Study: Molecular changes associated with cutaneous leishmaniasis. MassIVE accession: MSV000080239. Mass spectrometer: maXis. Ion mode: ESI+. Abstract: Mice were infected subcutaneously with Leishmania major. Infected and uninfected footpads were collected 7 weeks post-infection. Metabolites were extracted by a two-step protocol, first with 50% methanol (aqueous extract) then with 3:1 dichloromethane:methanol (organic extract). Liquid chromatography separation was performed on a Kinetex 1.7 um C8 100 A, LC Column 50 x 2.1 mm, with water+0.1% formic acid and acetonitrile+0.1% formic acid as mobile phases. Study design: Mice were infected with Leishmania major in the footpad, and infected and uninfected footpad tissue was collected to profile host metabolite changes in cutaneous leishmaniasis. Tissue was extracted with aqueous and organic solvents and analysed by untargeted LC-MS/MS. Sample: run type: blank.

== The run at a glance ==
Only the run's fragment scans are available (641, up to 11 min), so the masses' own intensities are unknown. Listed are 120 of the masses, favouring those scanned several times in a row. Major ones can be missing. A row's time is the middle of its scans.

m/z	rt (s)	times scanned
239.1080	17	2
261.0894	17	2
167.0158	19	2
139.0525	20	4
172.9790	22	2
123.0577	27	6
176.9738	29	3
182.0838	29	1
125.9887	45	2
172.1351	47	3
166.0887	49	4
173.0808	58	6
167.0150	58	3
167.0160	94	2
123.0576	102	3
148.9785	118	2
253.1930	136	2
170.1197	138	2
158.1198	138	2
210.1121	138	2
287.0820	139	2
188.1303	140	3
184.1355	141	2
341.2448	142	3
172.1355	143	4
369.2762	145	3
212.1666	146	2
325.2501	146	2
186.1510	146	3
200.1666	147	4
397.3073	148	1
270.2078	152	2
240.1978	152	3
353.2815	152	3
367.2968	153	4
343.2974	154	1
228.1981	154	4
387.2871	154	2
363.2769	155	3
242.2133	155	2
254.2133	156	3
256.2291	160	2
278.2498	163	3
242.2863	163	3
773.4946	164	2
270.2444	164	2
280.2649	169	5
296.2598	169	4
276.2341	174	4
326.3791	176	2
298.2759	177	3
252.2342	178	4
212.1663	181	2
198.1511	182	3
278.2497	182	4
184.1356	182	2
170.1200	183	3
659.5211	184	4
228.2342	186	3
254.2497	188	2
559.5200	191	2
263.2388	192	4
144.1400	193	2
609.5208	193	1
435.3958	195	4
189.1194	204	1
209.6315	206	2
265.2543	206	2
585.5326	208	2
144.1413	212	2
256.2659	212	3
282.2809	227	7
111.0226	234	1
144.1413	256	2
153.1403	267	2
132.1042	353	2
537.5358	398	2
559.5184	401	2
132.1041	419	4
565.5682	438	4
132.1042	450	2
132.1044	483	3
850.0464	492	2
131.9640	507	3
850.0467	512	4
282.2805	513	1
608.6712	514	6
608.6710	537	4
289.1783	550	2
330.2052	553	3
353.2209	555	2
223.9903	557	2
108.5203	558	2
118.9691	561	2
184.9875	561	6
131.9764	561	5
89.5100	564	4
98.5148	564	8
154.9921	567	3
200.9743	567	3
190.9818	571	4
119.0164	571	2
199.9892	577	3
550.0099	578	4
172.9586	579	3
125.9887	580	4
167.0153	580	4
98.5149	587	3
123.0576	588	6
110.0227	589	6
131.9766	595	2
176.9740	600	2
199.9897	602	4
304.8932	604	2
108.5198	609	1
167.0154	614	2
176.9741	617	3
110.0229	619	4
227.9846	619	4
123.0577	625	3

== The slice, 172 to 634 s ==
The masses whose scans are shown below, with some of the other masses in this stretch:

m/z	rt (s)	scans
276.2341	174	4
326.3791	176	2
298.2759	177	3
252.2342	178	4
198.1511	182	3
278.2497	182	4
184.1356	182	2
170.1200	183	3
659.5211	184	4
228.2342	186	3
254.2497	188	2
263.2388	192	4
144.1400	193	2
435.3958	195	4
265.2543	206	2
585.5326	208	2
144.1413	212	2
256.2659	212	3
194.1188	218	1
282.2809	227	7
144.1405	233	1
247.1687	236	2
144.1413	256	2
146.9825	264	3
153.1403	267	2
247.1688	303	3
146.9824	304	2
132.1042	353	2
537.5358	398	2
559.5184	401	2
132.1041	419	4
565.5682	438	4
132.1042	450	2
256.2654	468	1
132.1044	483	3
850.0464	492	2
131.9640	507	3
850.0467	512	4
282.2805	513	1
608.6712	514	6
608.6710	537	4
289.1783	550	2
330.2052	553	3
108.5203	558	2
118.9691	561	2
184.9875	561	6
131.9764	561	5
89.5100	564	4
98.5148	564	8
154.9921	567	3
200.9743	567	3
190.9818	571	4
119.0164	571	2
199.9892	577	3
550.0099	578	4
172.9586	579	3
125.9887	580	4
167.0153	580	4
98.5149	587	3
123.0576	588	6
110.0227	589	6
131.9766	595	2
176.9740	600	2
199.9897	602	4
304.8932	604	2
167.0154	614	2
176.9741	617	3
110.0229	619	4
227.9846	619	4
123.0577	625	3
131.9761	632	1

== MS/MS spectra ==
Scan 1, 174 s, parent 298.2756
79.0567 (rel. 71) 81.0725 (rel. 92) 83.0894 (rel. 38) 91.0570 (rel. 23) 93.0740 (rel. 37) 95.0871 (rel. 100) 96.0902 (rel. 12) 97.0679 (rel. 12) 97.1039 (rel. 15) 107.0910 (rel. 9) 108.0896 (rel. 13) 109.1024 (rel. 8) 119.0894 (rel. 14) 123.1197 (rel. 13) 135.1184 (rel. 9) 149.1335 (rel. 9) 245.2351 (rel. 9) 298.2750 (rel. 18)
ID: Composition C18H36NO2+; not identified further. A better scan would help confirm this. Much of the strong signal is not assigned to this ion.

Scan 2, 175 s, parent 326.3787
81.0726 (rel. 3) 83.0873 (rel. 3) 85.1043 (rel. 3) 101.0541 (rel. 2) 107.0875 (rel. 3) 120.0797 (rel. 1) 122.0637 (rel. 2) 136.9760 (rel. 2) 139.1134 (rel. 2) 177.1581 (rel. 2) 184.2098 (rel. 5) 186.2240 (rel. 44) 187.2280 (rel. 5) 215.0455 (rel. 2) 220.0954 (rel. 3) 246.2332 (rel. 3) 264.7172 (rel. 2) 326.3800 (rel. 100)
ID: [M]+ of C22H48N; a weak lead is Didecyl-dimethylammonium, CCCCCCCCCC[N+](C)(C)CCCCCCCCCC or something close to it. Class: Organonitrogen compounds.
Peak formulas, by exact mass: 326.3800 = C22H48N+ precursor; 186.2240 = C12H28N+ (C10H20 lost); 83.0873 = C6H11+

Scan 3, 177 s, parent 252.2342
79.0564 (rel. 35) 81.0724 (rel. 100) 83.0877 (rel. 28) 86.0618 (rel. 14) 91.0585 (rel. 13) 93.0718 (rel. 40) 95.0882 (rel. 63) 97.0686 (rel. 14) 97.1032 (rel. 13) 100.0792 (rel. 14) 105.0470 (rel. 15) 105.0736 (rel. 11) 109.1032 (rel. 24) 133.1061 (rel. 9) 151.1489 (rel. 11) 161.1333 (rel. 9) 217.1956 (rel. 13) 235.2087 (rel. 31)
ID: Ion formula probably C16H30NO+. A better scan would help confirm this. Much of the strong signal is not assigned to this ion.

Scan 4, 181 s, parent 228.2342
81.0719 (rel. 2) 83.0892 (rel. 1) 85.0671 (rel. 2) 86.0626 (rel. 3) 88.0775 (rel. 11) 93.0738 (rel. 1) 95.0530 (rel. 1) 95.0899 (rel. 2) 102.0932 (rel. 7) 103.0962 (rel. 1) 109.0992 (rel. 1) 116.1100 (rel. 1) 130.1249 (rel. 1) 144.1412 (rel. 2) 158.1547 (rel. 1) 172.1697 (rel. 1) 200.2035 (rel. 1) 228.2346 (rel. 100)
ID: C14H30NO+; most likely C14H29NO as [M+H]+. No structure assigned.
Structure candidates for C14H29NO [M+H]+, most likely first: Tetradecanamide, CCCCCCCCCCCCCC(N)=O, p=0.25; NN-Dimethyllauramide, CCCCCCCCCCCC(=O)N(C)C, p=0.05; something else, p=0.70
Peak formulas, by exact mass: 228.2346 = C14H30NO+ precursor; 200.2035 = C12H26NO+ (C2H4 lost); 172.1697 = C10H22NO+ (C4H8 lost); 158.1547 = C9H20NO+ (C5H10 lost); 102.0932 = C5H12NO+ (C9H18 lost); 88.0775 = C4H10NO+ (C10H20 lost); 81.0719 = C6H9+

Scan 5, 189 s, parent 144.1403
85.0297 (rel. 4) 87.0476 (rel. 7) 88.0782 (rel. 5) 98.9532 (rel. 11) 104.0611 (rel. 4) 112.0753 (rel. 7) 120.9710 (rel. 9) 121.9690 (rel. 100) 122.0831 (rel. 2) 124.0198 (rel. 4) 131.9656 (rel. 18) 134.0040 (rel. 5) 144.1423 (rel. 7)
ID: Ion formula probably C8H18NO+. Much of the strong signal is not assigned to this ion.

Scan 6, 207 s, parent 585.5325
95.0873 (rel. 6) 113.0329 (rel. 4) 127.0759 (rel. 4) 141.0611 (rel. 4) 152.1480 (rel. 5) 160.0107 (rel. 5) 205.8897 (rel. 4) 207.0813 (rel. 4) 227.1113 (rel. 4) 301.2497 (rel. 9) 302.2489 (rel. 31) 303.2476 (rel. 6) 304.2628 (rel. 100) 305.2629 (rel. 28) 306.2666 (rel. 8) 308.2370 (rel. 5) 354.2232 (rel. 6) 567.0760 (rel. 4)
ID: Ion formula probably C36H70N2NaO2+. A better scan would help confirm this.
Peak formulas, by exact mass: 305.2629 = C19H33N2O+; 127.0759 = C7H11O2+; 95.0873 = C7H11+

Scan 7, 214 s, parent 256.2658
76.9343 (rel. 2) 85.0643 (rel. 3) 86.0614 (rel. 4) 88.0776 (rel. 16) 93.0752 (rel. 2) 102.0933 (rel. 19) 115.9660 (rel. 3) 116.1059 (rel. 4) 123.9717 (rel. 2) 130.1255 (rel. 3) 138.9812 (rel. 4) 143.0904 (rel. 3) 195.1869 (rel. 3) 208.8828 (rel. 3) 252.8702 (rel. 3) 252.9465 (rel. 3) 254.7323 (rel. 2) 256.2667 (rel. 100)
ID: C16H34NO+; most likely C16H33NO as [M+H]+. No structure assigned.
Peak formulas, by exact mass: 256.2667 = C16H34NO+ precursor; 116.1059 = C6H14NO+ (C10H20 lost); 102.0933 = C5H12NO+ (C11H22 lost); 88.0776 = C4H10NO+ (C12H24 lost); 86.0614 = C4H8NO+ (C12H26 lost); 85.0643 = C5H9O+ (C11H25N lost)

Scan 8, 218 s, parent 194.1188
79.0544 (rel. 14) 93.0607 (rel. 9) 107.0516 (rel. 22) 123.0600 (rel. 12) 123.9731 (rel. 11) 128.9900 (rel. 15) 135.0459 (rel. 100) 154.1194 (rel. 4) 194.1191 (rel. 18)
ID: Neutral losses: C3H9N to 135.0459. Tentative formulas, best first: C11H16NO2+, score 0.34.

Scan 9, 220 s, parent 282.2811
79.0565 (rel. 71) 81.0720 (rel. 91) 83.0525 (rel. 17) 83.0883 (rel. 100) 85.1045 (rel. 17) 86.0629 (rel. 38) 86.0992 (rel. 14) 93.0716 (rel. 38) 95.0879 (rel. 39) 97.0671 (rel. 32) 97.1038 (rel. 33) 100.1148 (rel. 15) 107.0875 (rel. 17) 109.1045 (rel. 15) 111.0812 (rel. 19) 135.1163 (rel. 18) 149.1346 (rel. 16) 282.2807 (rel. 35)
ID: Ion formula probably C18H36NO+. A better scan would help confirm this. Much of the strong signal is not assigned to this ion.

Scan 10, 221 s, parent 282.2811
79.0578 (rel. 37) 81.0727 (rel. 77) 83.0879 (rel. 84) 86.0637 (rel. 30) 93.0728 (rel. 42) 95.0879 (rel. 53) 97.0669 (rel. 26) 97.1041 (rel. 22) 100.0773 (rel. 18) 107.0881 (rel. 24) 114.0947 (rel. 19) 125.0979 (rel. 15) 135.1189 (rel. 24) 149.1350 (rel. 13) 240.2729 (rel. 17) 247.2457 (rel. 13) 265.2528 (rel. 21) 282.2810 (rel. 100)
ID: Ion formula probably C18H36NO+. A better scan would help confirm this. Much of the strong signal is not assigned to this ion.

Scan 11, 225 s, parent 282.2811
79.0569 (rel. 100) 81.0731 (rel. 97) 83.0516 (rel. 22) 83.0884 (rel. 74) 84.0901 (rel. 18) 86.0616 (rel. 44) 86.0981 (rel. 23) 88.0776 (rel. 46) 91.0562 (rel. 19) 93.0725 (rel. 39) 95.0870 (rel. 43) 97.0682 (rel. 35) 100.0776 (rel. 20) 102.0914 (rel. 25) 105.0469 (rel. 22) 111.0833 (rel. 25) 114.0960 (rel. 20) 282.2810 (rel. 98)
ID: Composition C18H36NO+; not identified further. Much of the strong signal is not assigned to this ion.

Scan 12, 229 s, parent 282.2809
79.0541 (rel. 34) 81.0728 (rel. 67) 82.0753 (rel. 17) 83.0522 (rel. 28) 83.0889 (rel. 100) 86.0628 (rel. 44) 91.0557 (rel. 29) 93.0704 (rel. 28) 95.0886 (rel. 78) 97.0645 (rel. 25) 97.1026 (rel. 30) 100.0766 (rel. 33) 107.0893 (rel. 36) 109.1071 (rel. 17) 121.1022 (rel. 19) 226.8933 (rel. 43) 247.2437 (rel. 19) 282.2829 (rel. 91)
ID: Ion formula probably C18H36NO+. A better scan would help confirm this. Much of the strong signal is not assigned to this ion.

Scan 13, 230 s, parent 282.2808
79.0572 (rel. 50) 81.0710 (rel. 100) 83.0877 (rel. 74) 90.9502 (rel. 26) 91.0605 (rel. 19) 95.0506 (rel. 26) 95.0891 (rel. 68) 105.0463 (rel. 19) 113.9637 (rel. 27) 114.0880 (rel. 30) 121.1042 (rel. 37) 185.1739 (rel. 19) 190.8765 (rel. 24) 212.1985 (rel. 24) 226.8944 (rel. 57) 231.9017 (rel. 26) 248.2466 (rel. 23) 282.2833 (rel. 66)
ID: Ion formula probably C18H36NO+. Much of the strong signal is not assigned to this ion.

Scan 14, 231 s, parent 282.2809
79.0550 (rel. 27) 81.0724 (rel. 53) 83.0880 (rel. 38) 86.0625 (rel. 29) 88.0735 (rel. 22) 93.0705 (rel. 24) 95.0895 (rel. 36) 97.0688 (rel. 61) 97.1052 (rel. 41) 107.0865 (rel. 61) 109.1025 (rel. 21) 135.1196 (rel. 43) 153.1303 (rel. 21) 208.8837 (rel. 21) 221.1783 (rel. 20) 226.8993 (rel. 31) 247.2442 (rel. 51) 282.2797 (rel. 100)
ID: Composition C18H36NO+; not identified further. Much of the strong signal is not assigned to this ion.

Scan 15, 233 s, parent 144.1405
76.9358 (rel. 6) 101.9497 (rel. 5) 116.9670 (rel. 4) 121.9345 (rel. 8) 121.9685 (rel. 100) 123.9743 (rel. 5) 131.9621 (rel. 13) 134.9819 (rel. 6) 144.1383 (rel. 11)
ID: Reads as inorganic or metal-containing ion. A better scan would help confirm this.

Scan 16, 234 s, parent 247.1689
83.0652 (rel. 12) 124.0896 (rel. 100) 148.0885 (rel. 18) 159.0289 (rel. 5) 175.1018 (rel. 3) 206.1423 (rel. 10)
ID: Ion formula probably C16H23O2+.

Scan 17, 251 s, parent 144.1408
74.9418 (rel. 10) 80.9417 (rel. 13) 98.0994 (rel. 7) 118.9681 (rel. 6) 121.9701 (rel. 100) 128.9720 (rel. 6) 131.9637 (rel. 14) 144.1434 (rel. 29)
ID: Reads as inorganic or metal-containing ion.

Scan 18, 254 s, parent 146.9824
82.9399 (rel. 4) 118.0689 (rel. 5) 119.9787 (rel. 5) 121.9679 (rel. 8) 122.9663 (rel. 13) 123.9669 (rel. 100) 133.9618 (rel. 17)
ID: Reads as inorganic or metal-containing ion.

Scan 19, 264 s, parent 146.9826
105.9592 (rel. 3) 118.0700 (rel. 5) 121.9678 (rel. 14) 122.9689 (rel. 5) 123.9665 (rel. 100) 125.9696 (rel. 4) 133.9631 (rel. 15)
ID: Reads as inorganic or metal-containing ion.

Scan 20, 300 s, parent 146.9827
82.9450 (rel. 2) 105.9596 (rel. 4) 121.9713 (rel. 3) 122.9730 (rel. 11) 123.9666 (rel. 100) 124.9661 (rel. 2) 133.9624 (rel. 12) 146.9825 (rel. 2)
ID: Reads as inorganic or metal-containing ion.

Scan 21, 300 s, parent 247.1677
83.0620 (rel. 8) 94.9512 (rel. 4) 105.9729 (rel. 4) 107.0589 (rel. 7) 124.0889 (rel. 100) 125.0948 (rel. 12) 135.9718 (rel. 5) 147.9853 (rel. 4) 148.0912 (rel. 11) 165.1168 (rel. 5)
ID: Ion formula probably C12H19N6+.
Peak formulas, by exact mass: 124.0889 = C6H10N3+ (C6H9N3 lost); 107.0589 = C6H7N2+ (C6H12N4 lost); 83.0620 = C4H7N2+ (C8H12N4 lost)

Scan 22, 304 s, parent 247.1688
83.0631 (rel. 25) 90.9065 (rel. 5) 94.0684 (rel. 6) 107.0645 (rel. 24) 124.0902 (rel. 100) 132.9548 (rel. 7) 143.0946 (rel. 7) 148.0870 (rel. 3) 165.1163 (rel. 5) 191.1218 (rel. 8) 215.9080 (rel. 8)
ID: Ion formula probably C12H19N6+. A better scan would help confirm this. Much of the strong signal is not assigned to this ion.

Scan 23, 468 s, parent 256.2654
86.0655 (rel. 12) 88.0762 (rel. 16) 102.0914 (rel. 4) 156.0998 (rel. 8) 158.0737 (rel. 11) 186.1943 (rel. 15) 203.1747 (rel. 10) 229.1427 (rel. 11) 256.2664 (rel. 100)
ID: Ion formula probably C16H34NO+. May be an in-source fragment.

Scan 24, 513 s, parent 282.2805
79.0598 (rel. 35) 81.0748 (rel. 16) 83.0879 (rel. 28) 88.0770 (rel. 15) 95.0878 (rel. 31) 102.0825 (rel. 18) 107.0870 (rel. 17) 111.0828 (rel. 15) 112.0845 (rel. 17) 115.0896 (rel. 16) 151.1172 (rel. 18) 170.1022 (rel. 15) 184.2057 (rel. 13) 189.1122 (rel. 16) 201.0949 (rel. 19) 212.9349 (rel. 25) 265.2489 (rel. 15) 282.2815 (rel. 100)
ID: No confident match or formula.

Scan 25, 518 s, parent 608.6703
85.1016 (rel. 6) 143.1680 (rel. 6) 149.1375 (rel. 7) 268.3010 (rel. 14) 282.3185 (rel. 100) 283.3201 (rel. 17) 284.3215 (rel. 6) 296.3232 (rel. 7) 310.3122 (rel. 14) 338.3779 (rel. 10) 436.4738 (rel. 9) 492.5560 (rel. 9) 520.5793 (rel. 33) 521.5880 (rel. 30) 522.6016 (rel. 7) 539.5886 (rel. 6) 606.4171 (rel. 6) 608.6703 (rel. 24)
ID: Composition C41H86NO+; not identified further.
Peak formulas, by exact mass: 608.6703 = C41H86NO+ precursor; 522.6016 = C36H76N+ (C5H10O lost); 520.5793 = C36H74N+ (C5H12O lost); 492.5560 = C34H70N+ (C7H16O lost); 338.3779 = C23H48N+; 282.3185 = C19H40N+; 268.3010 = C18H38N+; 85.1016 = C6H13+

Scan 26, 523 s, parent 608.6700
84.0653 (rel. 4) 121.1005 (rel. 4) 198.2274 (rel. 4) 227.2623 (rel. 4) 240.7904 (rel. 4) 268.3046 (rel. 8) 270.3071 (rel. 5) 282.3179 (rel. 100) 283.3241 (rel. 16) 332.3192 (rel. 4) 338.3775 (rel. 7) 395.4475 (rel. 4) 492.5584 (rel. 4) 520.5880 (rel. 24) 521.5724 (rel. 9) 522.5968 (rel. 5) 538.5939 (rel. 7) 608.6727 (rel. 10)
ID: Composition C41H86NO+; not identified further.
Peak formulas, by exact mass: 608.6727 = C41H86NO+ precursor; 538.5939 = C36H76NO+ (C5H10 lost); 522.5968 = C36H76N+ (C5H10O lost); 521.5724 = C36H73O+ (C5H13N lost); 520.5880 = C36H74N+ (C5H12O lost); 338.3775 = C23H48N+; 282.3179 = C19H40N+

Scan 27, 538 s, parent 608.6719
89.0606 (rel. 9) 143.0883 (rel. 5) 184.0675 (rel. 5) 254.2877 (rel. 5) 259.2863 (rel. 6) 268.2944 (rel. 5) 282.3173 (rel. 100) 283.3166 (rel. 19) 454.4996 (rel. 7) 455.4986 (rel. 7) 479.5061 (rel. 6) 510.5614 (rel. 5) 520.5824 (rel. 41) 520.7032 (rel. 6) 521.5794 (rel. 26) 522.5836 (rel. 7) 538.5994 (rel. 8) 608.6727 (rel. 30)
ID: Composition C41H86NO+; not identified further.
Peak formulas, by exact mass: 608.6727 = C41H86NO+ precursor; 538.5994 = C36H76NO+ (C5H10 lost); 520.5824 = C36H74N+ (C5H12O lost); 510.5614 = C34H72NO+ (C7H14 lost); 454.4996 = C30H64NO+ (C11H22 lost); 282.3173 = C19H40N+; 254.2877 = C17H36N+

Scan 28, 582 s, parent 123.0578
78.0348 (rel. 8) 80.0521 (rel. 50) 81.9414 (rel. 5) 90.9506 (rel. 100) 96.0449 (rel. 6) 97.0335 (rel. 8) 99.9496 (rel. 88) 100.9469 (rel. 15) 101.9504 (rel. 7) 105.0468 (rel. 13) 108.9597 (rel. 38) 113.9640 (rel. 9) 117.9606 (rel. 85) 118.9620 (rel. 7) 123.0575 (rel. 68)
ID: Neutral losses: H2O to 105.0468, HNCO to 80.0521.

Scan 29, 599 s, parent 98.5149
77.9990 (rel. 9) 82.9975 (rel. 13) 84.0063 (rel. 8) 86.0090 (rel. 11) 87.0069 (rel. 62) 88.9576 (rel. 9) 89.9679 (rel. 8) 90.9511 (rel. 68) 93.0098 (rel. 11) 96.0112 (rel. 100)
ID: Unknown.

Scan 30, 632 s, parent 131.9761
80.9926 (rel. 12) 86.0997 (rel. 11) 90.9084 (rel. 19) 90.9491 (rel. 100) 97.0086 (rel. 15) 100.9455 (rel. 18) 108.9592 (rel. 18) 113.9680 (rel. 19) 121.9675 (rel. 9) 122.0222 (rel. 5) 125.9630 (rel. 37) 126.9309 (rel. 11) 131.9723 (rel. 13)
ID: Reads as inorganic or metal-containing ion.

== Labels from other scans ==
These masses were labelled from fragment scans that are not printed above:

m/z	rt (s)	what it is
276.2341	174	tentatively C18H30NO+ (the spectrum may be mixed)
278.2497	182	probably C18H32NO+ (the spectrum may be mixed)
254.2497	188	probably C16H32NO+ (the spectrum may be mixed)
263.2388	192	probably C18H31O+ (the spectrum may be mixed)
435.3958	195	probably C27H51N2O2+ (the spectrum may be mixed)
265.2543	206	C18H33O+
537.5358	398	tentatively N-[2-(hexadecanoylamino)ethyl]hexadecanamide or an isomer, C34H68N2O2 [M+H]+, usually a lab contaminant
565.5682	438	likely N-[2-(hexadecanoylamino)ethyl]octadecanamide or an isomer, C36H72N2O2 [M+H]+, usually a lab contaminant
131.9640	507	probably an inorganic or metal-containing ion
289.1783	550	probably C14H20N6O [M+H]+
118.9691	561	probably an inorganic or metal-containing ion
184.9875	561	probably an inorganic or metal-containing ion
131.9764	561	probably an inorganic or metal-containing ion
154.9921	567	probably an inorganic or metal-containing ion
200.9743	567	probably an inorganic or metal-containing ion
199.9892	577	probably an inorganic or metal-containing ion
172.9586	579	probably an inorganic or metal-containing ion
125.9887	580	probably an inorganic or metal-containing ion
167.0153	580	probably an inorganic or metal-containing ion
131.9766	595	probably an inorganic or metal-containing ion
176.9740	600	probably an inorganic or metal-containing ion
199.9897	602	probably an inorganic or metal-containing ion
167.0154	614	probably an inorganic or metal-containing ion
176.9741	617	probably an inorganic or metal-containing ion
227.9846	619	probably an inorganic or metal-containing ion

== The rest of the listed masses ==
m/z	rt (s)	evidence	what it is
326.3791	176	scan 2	tentatively Didecyl-dimethylammonium or an isomer, C22H48N [M]+, usually a lab contaminant
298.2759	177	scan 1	probably C18H36NO2+ (the spectrum may be mixed)
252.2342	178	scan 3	tentatively C16H30NO+ (the spectrum may be mixed)
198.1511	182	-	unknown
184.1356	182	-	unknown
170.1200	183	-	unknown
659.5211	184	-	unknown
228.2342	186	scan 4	probably C14H29NO [M+H]+
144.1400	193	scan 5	tentatively C8H18NO+ (the spectrum may be mixed)
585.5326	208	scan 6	tentatively C36H70N2NaO2+
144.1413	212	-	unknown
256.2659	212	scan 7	probably C16H33NO [M+H]+
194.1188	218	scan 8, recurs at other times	unknown (perhaps background, or a peak's tail)
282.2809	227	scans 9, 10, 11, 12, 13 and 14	tentatively C18H36NO+ (the spectrum may be mixed)
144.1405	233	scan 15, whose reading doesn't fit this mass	unknown
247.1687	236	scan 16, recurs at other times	tentatively C16H23O2+ (perhaps background, or a peak's tail)
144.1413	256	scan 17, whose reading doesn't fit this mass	unknown
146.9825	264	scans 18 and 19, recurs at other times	probably an inorganic or metal-containing ion (perhaps background, or a peak's tail)
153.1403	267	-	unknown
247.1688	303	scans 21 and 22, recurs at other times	tentatively C12H19N6+ (perhaps background, or a peak's tail)
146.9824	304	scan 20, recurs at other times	probably an inorganic or metal-containing ion (perhaps background, or a peak's tail)
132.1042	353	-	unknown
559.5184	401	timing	probably [M+Na]+ of the molecule that gives 537.5358 (tentatively N-[2-(hexadecanoylamino)ethyl]hexadecanamide or an isomer), usually a lab contaminant
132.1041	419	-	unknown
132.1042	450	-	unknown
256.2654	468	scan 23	tentatively C16H34NO+
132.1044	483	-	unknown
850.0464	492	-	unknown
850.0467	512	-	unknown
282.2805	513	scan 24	unknown
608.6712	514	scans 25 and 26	C41H86NO+
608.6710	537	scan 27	C41H86NO+
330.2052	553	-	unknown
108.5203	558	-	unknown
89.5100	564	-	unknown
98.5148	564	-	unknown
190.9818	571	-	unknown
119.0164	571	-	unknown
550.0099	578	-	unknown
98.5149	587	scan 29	unknown
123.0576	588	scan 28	unknown
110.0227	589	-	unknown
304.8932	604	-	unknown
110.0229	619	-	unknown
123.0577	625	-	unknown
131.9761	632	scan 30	probably an inorganic or metal-containing ion

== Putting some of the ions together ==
- At 398 s, 2 masses probably come from one molecule, tentatively N-[2-(hexadecanoylamino)ethyl]hexadecanamide or an isomer (C34H68N2O2), usually a lab contaminant: 537.5358 [M+H]+ and 559.5184 [M+Na]+.